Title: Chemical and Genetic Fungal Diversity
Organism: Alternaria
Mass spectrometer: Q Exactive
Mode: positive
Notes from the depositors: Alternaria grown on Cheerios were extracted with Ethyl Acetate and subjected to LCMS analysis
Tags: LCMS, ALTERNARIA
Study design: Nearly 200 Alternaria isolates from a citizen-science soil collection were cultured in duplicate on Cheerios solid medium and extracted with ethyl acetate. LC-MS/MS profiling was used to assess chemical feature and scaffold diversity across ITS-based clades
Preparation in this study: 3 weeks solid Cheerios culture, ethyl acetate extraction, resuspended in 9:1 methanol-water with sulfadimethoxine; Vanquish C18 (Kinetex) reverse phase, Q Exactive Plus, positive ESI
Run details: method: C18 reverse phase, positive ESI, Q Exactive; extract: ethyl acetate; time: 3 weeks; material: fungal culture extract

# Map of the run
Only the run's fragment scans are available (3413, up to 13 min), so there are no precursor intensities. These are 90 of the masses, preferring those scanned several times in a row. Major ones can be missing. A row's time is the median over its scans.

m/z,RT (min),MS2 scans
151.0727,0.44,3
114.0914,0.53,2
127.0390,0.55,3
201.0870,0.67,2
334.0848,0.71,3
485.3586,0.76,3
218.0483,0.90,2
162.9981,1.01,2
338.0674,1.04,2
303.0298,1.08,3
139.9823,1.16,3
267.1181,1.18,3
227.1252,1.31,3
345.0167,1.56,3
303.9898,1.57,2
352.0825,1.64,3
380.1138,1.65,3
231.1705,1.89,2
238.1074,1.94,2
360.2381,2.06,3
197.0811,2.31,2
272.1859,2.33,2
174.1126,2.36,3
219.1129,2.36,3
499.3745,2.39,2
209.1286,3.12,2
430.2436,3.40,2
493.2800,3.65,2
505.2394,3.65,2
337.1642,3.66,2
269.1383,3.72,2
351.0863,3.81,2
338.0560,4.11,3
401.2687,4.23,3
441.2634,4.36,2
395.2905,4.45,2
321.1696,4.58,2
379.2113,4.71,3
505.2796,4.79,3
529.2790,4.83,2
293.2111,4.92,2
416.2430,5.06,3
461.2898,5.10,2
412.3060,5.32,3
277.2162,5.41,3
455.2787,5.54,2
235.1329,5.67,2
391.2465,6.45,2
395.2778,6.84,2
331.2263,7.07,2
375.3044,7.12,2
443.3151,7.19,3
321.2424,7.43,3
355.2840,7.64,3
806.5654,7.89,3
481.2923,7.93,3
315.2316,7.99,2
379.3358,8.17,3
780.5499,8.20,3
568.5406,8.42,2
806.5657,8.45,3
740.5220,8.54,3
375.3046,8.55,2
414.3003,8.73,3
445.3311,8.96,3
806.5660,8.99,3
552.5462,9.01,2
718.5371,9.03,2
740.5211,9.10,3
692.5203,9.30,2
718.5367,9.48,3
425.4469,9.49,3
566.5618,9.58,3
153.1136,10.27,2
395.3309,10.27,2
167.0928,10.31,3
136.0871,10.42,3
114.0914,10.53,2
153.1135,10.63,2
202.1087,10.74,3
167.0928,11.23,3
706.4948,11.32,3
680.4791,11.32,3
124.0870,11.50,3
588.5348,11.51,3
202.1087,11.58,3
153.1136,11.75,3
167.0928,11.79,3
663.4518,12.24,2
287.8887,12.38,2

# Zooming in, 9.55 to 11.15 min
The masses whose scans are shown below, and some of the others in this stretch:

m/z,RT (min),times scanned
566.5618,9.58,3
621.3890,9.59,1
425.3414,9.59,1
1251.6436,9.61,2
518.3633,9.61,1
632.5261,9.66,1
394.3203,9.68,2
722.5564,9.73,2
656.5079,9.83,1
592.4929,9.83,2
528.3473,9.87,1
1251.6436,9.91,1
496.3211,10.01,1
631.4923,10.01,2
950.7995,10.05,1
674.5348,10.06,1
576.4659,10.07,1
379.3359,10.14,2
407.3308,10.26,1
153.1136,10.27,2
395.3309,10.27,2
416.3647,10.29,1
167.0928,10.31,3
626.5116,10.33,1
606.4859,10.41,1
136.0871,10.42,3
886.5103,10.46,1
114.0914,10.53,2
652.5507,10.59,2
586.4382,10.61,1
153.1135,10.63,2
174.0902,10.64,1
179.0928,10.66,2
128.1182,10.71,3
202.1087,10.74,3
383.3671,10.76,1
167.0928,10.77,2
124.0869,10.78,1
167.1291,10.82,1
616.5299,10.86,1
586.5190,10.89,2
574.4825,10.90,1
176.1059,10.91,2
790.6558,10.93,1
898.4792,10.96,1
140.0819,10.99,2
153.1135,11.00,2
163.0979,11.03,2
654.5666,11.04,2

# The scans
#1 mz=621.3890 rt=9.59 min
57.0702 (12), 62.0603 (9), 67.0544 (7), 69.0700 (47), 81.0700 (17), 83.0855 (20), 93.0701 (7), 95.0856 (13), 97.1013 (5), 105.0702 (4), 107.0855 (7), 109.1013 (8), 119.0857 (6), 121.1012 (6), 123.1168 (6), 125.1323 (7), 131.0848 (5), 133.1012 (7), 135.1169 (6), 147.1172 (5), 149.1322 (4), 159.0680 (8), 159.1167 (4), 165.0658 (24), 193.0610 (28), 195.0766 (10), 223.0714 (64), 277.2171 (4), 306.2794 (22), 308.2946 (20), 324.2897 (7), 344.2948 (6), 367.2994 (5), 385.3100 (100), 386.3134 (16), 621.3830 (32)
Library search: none. Formula candidates: C37H53N2O6+ 0.13. Low-mass fragments fit 135.1169 C10H15+, 125.1323 C9H17+, 119.0857 C9H11+, 109.1013 C8H13+, 107.0855 C8H11+, 97.1013 C7H13+, 95.0856 C7H11+, 93.0701 C7H9+, 83.0855 C6H11+, 81.0700 C6H9+, 69.0700 C5H9+, 67.0544 C5H7+, 62.0603 C2H8NO+, 57.0702 C4H9+.

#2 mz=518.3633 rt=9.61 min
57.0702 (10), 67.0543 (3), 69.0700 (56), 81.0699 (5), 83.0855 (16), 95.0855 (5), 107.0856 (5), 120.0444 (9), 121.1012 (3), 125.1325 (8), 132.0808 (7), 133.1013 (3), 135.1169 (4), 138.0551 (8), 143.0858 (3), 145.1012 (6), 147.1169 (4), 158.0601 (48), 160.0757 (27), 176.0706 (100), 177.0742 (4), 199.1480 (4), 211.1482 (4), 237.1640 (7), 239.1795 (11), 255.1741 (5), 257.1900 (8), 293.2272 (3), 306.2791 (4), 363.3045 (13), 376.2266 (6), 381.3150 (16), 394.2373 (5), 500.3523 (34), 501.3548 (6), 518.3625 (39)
Best ion formula, uncertain: C34H48NO3+.
Peak assignments: 57.0702 C4H9+; 69.0700 C5H9+; 81.0699 C6H9+; 83.0855 C6H11+; 95.0855 C7H11+; 107.0856 C8H11+; 120.0444 C7H6NO+; 125.1325 C9H17+; 132.0808 C9H10N+; 138.0551 C7H8NO2+; 145.1012 C11H13+; 158.0601 C10H8NO+; 160.0757 C10H10NO+; 176.0706 C10H10NO2+; 211.1482 C16H19+; 237.1640 C18H21+; 239.1795 C18H23+; 255.1741 C18H23O+; 257.1900 C18H25O+; 306.2791 C20H36NO+; 363.3045 C27H39+ loss of C7H9NO3; 376.2266 C25H30NO2+ loss of C9H18O; 381.3150 C27H41O+ loss of C7H7NO2; 394.2373 C25H32NO3+ loss of C9H16; 500.3523 C34H46NO2+ loss of H2O; 518.3625 C34H48NO3+ precursor

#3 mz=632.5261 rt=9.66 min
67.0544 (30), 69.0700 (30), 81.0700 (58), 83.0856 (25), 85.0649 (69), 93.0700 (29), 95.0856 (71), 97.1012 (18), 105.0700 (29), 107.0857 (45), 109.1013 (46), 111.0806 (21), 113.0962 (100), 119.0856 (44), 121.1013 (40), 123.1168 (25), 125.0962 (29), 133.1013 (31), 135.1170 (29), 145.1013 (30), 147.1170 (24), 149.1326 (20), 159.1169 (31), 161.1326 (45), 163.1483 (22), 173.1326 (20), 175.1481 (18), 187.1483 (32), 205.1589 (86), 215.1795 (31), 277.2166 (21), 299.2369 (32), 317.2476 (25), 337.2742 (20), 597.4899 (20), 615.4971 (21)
Best ion formula, uncertain: C39H70NO5+.
Peak assignments: 67.0544 C5H7+; 69.0700 C5H9+; 81.0700 C6H9+; 83.0856 C6H11+; 85.0649 C5H9O+; 93.0700 C7H9+; 95.0856 C7H11+; 97.1012 C7H13+; 105.0700 C8H9+; 107.0857 C8H11+; 109.1013 C8H13+; 111.0806 C7H11O+; 113.0962 C7H13O+; 119.0856 C9H11+; 125.0962 C8H13O+; 135.1170 C10H15+; 145.1013 C11H13+; 147.1170 C11H15+; 149.1326 C11H17+; 159.1169 C12H15+; 161.1326 C12H17+; 163.1483 C12H19+; 173.1326 C13H17+; 175.1481 C13H19+; 187.1483 C14H19+; 205.1589 C14H21O+; 215.1795 C16H23+; 277.2166 C18H29O2+; 299.2369 C21H31O+; 317.2476 C21H33O2+; 337.2742 C21H37O3+; 597.4899 C39H65O4+ loss of H2O + NH3; 615.4971 C39H67O5+ loss of NH3

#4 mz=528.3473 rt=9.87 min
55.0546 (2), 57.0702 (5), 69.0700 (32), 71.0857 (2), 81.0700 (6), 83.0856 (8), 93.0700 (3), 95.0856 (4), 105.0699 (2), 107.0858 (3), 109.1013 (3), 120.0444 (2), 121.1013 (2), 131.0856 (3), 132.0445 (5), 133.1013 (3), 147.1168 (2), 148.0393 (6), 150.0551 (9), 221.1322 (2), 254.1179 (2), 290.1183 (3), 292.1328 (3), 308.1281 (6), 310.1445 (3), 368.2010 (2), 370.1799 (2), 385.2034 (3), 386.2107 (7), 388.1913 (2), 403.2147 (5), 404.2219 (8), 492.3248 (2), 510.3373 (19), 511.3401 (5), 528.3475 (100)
Level 4: C35H46NO3+.
Peak assignments: 55.0546 C4H7+; 57.0702 C4H9+; 69.0700 C5H9+; 71.0857 C5H11+; 81.0700 C6H9+; 83.0856 C6H11+; 93.0700 C7H9+; 95.0856 C7H11+; 105.0699 C8H9+; 107.0858 C8H11+; 109.1013 C8H13+; 120.0444 C7H6NO+; 131.0856 C10H11+; 132.0445 C8H6NO+; 147.1168 C11H15+; 148.0393 C8H6NO2+; 150.0551 C8H8NO2+; 221.1322 C17H17+; 254.1179 C16H16NO2+; 290.1183 C19H16NO2+; 292.1328 C19H18NO2+; 308.1281 C19H18NO3+; 310.1445 C19H20NO3+; 368.2010 C26H26NO+ loss of C9H20O2; 370.1799 C25H24NO2+ loss of C10H22O; 386.2107 C26H28NO2+ loss of C9H18O; 388.1913 C25H26NO3+ loss of C10H20; 403.2147 C26H29NO3+•; 404.2219 C26H30NO3+ loss of C9H16; 492.3248 C35H42NO+ loss of 2 H2O; 510.3373 C35H44NO2+ loss of H2O; 528.3475 C35H46NO3+ precursor

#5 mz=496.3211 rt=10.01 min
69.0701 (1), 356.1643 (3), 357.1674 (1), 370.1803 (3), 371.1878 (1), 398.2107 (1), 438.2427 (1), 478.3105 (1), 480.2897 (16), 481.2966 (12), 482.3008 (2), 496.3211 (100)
Best formula C34H41NO2 as [M+H]+; not identified further.
Peak assignments: 69.0701 C5H9+; 356.1643 C24H22NO2+ loss of C10H20; 370.1803 C25H24NO2+ loss of C9H18; 398.2107 C27H28NO2+ loss of C7H14; 438.2427 C30H32NO2+ loss of C4H10; 478.3105 C34H40NO+ loss of H2O; 480.2897 C33H38NO2+ loss of CH4; 481.2966 C33H39NO2+•; 496.3211 C34H42NO2+ precursor

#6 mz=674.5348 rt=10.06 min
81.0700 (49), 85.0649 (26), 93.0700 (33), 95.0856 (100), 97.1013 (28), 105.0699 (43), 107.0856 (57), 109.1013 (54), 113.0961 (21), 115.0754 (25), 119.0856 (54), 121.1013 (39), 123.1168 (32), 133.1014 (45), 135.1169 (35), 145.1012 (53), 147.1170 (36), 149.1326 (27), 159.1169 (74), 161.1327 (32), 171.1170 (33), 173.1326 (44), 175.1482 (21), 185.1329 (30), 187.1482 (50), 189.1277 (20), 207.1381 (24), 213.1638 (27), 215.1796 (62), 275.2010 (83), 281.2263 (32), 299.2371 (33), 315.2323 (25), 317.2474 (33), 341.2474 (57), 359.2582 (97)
Best ion formula, uncertain: C41H72NO6+.
Peak assignments: 81.0700 C6H9+; 85.0649 C5H9O+; 93.0700 C7H9+; 95.0856 C7H11+; 97.1013 C7H13+; 105.0699 C8H9+; 107.0856 C8H11+; 109.1013 C8H13+; 113.0961 C7H13O+; 115.0754 C6H11O2+; 119.0856 C9H11+; 135.1169 C10H15+; 145.1012 C11H13+; 147.1170 C11H15+; 149.1326 C11H17+; 159.1169 C12H15+; 161.1327 C12H17+; 171.1170 C13H15+; 173.1326 C13H17+; 175.1482 C13H19+; 185.1329 C14H17+; 187.1482 C14H19+; 189.1277 C13H17O+; 207.1381 C13H19O2+; 213.1638 C16H21+; 215.1796 C16H23+; 275.2010 C18H27O2+; 281.2263 C21H29+; 299.2371 C21H31O+; 315.2323 C21H31O2+; 317.2474 C21H33O2+; 341.2474 C23H33O2+; 359.2582 C23H35O3+

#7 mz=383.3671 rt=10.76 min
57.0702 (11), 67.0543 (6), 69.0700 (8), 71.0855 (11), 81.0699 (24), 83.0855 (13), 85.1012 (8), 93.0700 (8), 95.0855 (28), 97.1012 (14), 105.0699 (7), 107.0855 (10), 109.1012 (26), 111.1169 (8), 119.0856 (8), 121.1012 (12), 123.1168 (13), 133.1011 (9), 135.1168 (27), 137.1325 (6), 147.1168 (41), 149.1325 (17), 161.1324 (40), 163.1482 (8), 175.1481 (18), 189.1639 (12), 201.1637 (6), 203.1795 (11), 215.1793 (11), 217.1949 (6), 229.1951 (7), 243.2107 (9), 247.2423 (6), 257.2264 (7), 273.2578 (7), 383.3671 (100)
Composition C28H47+; not identified further. Class: Steroids and steroid derivatives.
Peak assignments: 57.0702 C4H9+; 67.0543 C5H7+; 69.0700 C5H9+; 71.0855 C5H11+; 81.0699 C6H9+; 83.0855 C6H11+; 85.1012 C6H13+; 93.0700 C7H9+; 95.0855 C7H11+; 97.1012 C7H13+; 105.0699 C8H9+; 107.0855 C8H11+; 109.1012 C8H13+; 111.1169 C8H15+; 119.0856 C9H11+; 135.1168 C10H15+; 137.1325 C10H17+; 147.1168 C11H15+; 149.1325 C11H17+; 161.1324 C12H17+; 163.1482 C12H19+; 175.1481 C13H19+; 189.1639 C14H21+ loss of C14H26; 201.1637 C15H21+ loss of C13H26; 203.1795 C15H23+ loss of C13H24; 215.1793 C16H23+ loss of C12H24; 217.1949 C16H25+ loss of C12H22; 229.1951 C17H25+ loss of C11H22; 243.2107 C18H27+ loss of C10H20; 247.2423 C18H31+ loss of C10H16; 257.2264 C19H29+ loss of C9H18; 273.2578 C20H33+ loss of C8H14; 383.3671 C28H47+ precursor

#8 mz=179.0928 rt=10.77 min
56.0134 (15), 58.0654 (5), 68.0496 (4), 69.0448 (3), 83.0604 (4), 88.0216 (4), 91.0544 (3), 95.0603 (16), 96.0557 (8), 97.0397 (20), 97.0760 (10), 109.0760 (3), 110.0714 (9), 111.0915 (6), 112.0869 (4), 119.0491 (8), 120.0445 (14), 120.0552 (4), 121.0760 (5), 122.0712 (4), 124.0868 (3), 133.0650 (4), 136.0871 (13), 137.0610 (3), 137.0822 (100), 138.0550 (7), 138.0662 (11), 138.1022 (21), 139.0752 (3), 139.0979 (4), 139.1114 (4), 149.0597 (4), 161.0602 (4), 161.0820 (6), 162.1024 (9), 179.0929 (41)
Composition C8H11N4O+; not identified further.
Peak assignments: 56.0134 C2H2NO+ loss of C6H9N3; 58.0654 C3H8N+ loss of C5H3N3O; 68.0496 C4H6N+ loss of C4H5N3O; 83.0604 C4H7N2+ loss of C4H4N2O; 95.0603 C5H7N2+ loss of C3H4N2O; 96.0557 C4H6N3+ loss of C4H5NO; 97.0397 C4H5N2O+ loss of C4H6N2; 97.0760 C5H9N2+ loss of C3H2N2O; 110.0714 C5H8N3+ loss of C3H3NO; 111.0915 C6H11N2+ loss of C2N2O; 112.0869 C5H10N3+ loss of C3HNO; 120.0445 C7H6NO+ loss of CH5N3; 120.0552 C6H6N3+ loss of C2H5NO; 121.0760 C7H9N2+ loss of CH2N2O; 136.0871 C7H10N3+ loss of HNCO; 137.0822 C6H9N4+ loss of C2H2O; 138.0662 C6H8N3O+ loss of C2H3N; 161.0820 C8H9N4+ loss of H2O; 179.0929 C8H11N4O+ precursor

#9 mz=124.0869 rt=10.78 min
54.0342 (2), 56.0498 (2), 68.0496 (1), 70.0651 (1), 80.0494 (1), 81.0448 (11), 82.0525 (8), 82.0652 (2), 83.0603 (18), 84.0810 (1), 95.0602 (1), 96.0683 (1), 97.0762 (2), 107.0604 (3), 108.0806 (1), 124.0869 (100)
Composition C6H10N3+; not identified further.
Peak assignments: 54.0342 C3H4N+ loss of C3H6N2; 56.0498 C3H6N+ loss of C3H4N2; 68.0496 C4H6N+ loss of C2H4N2; 80.0494 C5H6N+ loss of CH4N2; 81.0448 C4H5N2+ loss of C2H5N; 82.0652 C5H8N+ loss of CH2N2; 83.0603 C4H7N2+ loss of C2H3N; 95.0602 C5H7N2+ loss of CH3N; 97.0762 C5H9N2+ loss of HCN; 107.0604 C6H7N2+ loss of NH3; 124.0869 C6H10N3+ precursor

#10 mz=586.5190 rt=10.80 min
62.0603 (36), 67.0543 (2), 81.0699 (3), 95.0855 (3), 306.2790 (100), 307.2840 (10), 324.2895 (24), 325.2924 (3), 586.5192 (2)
Ion C38H68NO3+, likely [M+H]+ of C38H67NO3; structure open. Class: Fatty Acyls.
Possible structures for C38H67NO3 [M+H]+ (probability): CCCCCC=CCC=CCCCCCCCC(=O)NCCOC(=O)CCCCCCCC=CCC=CCCCCC (in silico) (0.17); CCCCCC=CCC=CCCCCCCCC(=O)N(CCO)C(=O)CCCCCCCC=CCC=CCCCCC (0.14); not listed (0.69)
Peak assignments: 62.0603 C2H8NO+; 306.2790 C20H36NO+; 324.2895 C20H38NO2+; 586.5192 C38H68NO3+ precursor

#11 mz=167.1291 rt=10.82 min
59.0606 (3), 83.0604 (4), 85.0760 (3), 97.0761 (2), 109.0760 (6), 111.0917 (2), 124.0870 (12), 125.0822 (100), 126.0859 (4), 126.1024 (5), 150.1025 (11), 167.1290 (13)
Composition C8H15N4+; not identified further.
Peak assignments: 83.0604 C4H7N2+ loss of C4H8N2; 109.0760 C6H9N2+ loss of C2H6N2; 124.0870 C6H10N3+ loss of C2H5N; 125.0822 C5H9N4+ loss of C3H6; 126.1024 C6H12N3+ loss of C2H3N; 150.1025 C8H12N3+ loss of NH3; 167.1290 C8H15N4+ precursor

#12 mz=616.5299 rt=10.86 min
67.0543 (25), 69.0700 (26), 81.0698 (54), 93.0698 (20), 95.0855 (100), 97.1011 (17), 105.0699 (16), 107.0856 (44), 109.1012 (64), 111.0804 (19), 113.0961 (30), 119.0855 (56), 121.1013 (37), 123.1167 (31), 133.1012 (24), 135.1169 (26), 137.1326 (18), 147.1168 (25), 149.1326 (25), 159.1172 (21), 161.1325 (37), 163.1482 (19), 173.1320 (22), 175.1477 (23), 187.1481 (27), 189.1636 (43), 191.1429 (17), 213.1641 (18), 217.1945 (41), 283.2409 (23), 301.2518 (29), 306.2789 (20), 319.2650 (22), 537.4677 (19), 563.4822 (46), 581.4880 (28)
Best ion formula, uncertain: C39H70NO4+.
Peak assignments: 67.0543 C5H7+; 69.0700 C5H9+; 81.0698 C6H9+; 93.0698 C7H9+; 95.0855 C7H11+; 97.1011 C7H13+; 105.0699 C8H9+; 107.0856 C8H11+; 109.1012 C8H13+; 111.0804 C7H11O+; 113.0961 C7H13O+; 119.0855 C9H11+; 135.1169 C10H15+; 137.1326 C10H17+; 147.1168 C11H15+; 149.1326 C11H17+; 159.1172 C12H15+; 161.1325 C12H17+; 163.1482 C12H19+; 173.1320 C13H17+; 175.1477 C13H19+; 187.1481 C14H19+; 189.1636 C14H21+; 191.1429 C13H19O+; 213.1641 C16H21+; 217.1945 C16H25+; 301.2518 C21H33O+; 306.2789 C20H36NO+; 537.4677 C37H61O2+; 563.4822 C39H63O2+ loss of 2 H2O + NH3

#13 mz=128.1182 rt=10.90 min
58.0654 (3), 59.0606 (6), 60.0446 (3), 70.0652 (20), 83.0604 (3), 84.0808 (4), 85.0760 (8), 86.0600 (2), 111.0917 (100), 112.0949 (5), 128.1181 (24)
Composition C6H14N3+; not identified further.
Possible structures for C6H13N3 [M+H]+ (probability): 2-(2-methyl-4,5-dihydroimidazol-1-yl)ethanamine, CC1=NCCN1CCN (0.10); not listed (0.90)
Peak assignments: 59.0606 C2H7N2+ loss of C4H7N; 70.0652 C4H8N+ loss of C2H6N2; 85.0760 C4H9N2+ loss of C2H5N; 111.0917 C6H11N2+ loss of NH3; 128.1181 C6H14N3+ precursor

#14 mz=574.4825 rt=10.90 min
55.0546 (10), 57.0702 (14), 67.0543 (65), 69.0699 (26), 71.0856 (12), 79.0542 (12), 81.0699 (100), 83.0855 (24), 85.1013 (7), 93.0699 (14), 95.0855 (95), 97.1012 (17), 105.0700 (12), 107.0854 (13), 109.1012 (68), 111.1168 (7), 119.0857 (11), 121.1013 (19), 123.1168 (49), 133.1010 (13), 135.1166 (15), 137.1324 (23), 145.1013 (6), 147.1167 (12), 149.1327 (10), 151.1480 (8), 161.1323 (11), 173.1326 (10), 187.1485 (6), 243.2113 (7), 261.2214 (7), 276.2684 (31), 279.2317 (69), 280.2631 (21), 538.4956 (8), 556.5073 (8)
Composition C36H64NO4+; not identified further.
Peak assignments: 55.0546 C4H7+; 57.0702 C4H9+; 67.0543 C5H7+; 69.0699 C5H9+; 71.0856 C5H11+; 79.0542 C6H7+; 81.0699 C6H9+; 83.0855 C6H11+; 85.1013 C6H13+; 93.0699 C7H9+; 95.0855 C7H11+; 97.1012 C7H13+; 105.0700 C8H9+; 107.0854 C8H11+; 109.1012 C8H13+; 111.1168 C8H15+; 119.0857 C9H11+; 135.1166 C10H15+; 137.1324 C10H17+; 145.1013 C11H13+; 147.1167 C11H15+; 149.1327 C11H17+; 151.1480 C11H19+; 161.1323 C12H17+; 173.1326 C13H17+; 187.1485 C14H19+; 243.2113 C18H27+; 261.2214 C18H29O+; 276.2684 C19H34N+; 279.2317 C18H31O2+; 280.2631 C18H34NO+

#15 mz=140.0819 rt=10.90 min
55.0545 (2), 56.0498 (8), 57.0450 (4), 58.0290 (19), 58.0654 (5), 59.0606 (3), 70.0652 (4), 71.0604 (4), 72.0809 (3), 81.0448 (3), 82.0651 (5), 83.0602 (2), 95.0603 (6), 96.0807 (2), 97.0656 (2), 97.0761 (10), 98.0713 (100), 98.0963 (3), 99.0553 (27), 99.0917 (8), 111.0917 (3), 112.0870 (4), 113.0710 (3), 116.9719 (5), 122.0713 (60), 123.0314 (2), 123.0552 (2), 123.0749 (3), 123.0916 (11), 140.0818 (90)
Composition C6H10N3O+; not identified further.
Peak assignments: 56.0498 C3H6N+ loss of C3H4N2O; 58.0290 C2H4NO+ loss of C4H6N2; 58.0654 C3H8N+ loss of C3H2N2O; 70.0652 C4H8N+ loss of C2H2N2O; 82.0651 C5H8N+ loss of CH2N2O; 95.0603 C5H7N2+ loss of CH3NO; 97.0761 C5H9N2+ loss of HNCO; 98.0713 C4H8N3+ loss of C2H2O; 99.0553 C4H7N2O+ loss of C2H3N; 122.0713 C6H8N3+ loss of H2O; 140.0818 C6H10N3O+ precursor

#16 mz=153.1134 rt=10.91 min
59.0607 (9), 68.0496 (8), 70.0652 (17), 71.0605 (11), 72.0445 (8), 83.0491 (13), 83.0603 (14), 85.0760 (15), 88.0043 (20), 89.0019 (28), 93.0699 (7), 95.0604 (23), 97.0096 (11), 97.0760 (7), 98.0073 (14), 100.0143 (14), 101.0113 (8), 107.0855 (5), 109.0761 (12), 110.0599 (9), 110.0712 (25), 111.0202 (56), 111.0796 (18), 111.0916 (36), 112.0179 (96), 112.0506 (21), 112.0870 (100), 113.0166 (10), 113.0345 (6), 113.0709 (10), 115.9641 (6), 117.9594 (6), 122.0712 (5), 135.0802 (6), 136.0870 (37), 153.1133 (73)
Composition C7H13N4+; not identified further.
Peak assignments: 59.0607 C2H7N2+ loss of C5H6N2; 68.0496 C4H6N+ loss of C3H7N3; 70.0652 C4H8N+ loss of C3H5N3; 71.0605 C3H7N2+ loss of C4H6N2; 83.0603 C4H7N2+ loss of C3H6N2; 85.0760 C4H9N2+ loss of C3H4N2; 95.0604 C5H7N2+ loss of C2H6N2; 97.0760 C5H9N2+ loss of C2H4N2; 109.0761 C6H9N2+ loss of CH4N2; 110.0712 C5H8N3+ loss of C2H5N; 111.0916 C6H11N2+ loss of CH2N2; 112.0870 C5H10N3+ loss of C2H3N; 122.0712 C6H8N3+ loss of CH5N; 136.0870 C7H10N3+ loss of NH3; 153.1133 C7H13N4+ precursor

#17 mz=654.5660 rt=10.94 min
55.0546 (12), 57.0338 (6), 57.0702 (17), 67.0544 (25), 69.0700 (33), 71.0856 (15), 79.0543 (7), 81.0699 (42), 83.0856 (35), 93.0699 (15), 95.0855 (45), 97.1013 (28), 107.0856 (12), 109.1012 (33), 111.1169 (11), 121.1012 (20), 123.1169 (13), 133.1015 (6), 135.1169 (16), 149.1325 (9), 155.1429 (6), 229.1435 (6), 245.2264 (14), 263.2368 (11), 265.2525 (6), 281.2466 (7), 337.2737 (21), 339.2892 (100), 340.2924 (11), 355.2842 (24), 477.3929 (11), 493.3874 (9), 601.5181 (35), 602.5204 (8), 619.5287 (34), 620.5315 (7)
Composition C39H76NO6+; not identified further.
Peak assignments: 55.0546 C4H7+; 57.0338 C3H5O+; 57.0702 C4H9+; 67.0544 C5H7+; 69.0700 C5H9+; 71.0856 C5H11+; 79.0543 C6H7+; 81.0699 C6H9+; 83.0856 C6H11+; 93.0699 C7H9+; 95.0855 C7H11+; 97.1013 C7H13+; 107.0856 C8H11+; 109.1012 C8H13+; 111.1169 C8H15+; 135.1169 C10H15+; 149.1325 C11H17+; 155.1429 C10H19O+; 229.1435 C12H21O4+; 245.2264 C18H29+; 263.2368 C18H31O+; 265.2525 C18H33O+; 337.2737 C21H37O3+; 339.2892 C21H39O3+; 355.2842 C21H39O4+; 601.5181 C39H69O4+ loss of 2 H2O + NH3; 619.5287 C39H71O5+ loss of H2O + NH3

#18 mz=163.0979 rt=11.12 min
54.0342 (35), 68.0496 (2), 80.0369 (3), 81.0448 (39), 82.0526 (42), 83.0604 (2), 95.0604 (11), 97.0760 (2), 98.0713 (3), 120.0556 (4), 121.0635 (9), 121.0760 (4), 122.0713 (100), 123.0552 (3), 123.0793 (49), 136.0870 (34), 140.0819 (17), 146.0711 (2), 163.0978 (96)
Composition C8H11N4+; not identified further.
Peak assignments: 54.0342 C3H4N+ loss of C5H7N3; 81.0448 C4H5N2+ loss of C4H6N2; 95.0604 C5H7N2+ loss of C3H4N2; 120.0556 C6H6N3+ loss of C2H5N; 122.0713 C6H8N3+ loss of C2H3N; 123.0793 C6H9N3+•; 136.0870 C7H10N3+ loss of HCN; 163.0978 C8H11N4+ precursor

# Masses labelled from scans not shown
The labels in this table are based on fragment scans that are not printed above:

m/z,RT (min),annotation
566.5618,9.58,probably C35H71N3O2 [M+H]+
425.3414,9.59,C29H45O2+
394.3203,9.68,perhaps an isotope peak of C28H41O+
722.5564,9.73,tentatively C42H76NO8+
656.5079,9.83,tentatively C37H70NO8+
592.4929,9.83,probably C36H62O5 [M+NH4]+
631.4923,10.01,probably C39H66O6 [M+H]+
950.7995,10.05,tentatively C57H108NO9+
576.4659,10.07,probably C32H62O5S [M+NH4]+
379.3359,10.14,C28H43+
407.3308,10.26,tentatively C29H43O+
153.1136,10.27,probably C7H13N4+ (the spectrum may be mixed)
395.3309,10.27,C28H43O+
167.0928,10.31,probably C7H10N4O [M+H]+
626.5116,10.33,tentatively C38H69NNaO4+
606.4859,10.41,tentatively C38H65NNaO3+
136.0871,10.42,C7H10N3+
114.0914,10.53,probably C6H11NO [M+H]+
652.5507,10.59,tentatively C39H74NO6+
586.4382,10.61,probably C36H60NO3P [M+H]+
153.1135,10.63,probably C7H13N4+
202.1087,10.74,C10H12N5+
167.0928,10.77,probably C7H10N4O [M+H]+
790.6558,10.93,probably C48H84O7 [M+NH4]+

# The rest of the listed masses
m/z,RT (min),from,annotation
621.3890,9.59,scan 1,no label
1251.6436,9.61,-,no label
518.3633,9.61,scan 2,tentatively C34H48NO3+
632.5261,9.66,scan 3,tentatively C39H70NO5+
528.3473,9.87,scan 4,C35H46NO3+
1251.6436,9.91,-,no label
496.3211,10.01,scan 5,probably C34H41NO2 [M+H]+
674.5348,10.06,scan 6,tentatively C41H72NO6+
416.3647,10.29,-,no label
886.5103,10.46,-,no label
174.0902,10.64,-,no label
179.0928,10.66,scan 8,C8H11N4O+
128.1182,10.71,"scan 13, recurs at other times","C6H14N3+ (perhaps background, or a peak's tail)"
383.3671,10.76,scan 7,C28H47+
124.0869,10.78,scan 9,C6H10N3+
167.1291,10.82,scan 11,C8H15N4+
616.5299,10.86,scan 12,tentatively C39H70NO4+
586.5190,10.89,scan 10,probably C38H67NO3 [M+H]+
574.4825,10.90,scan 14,C36H64NO4+
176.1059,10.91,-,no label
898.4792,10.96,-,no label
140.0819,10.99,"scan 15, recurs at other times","C6H10N3O+ (perhaps background, or a peak's tail)"
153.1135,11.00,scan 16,C7H13N4+
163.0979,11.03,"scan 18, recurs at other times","C8H11N4+ (perhaps background, or a peak's tail)"
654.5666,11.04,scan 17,C39H76NO6+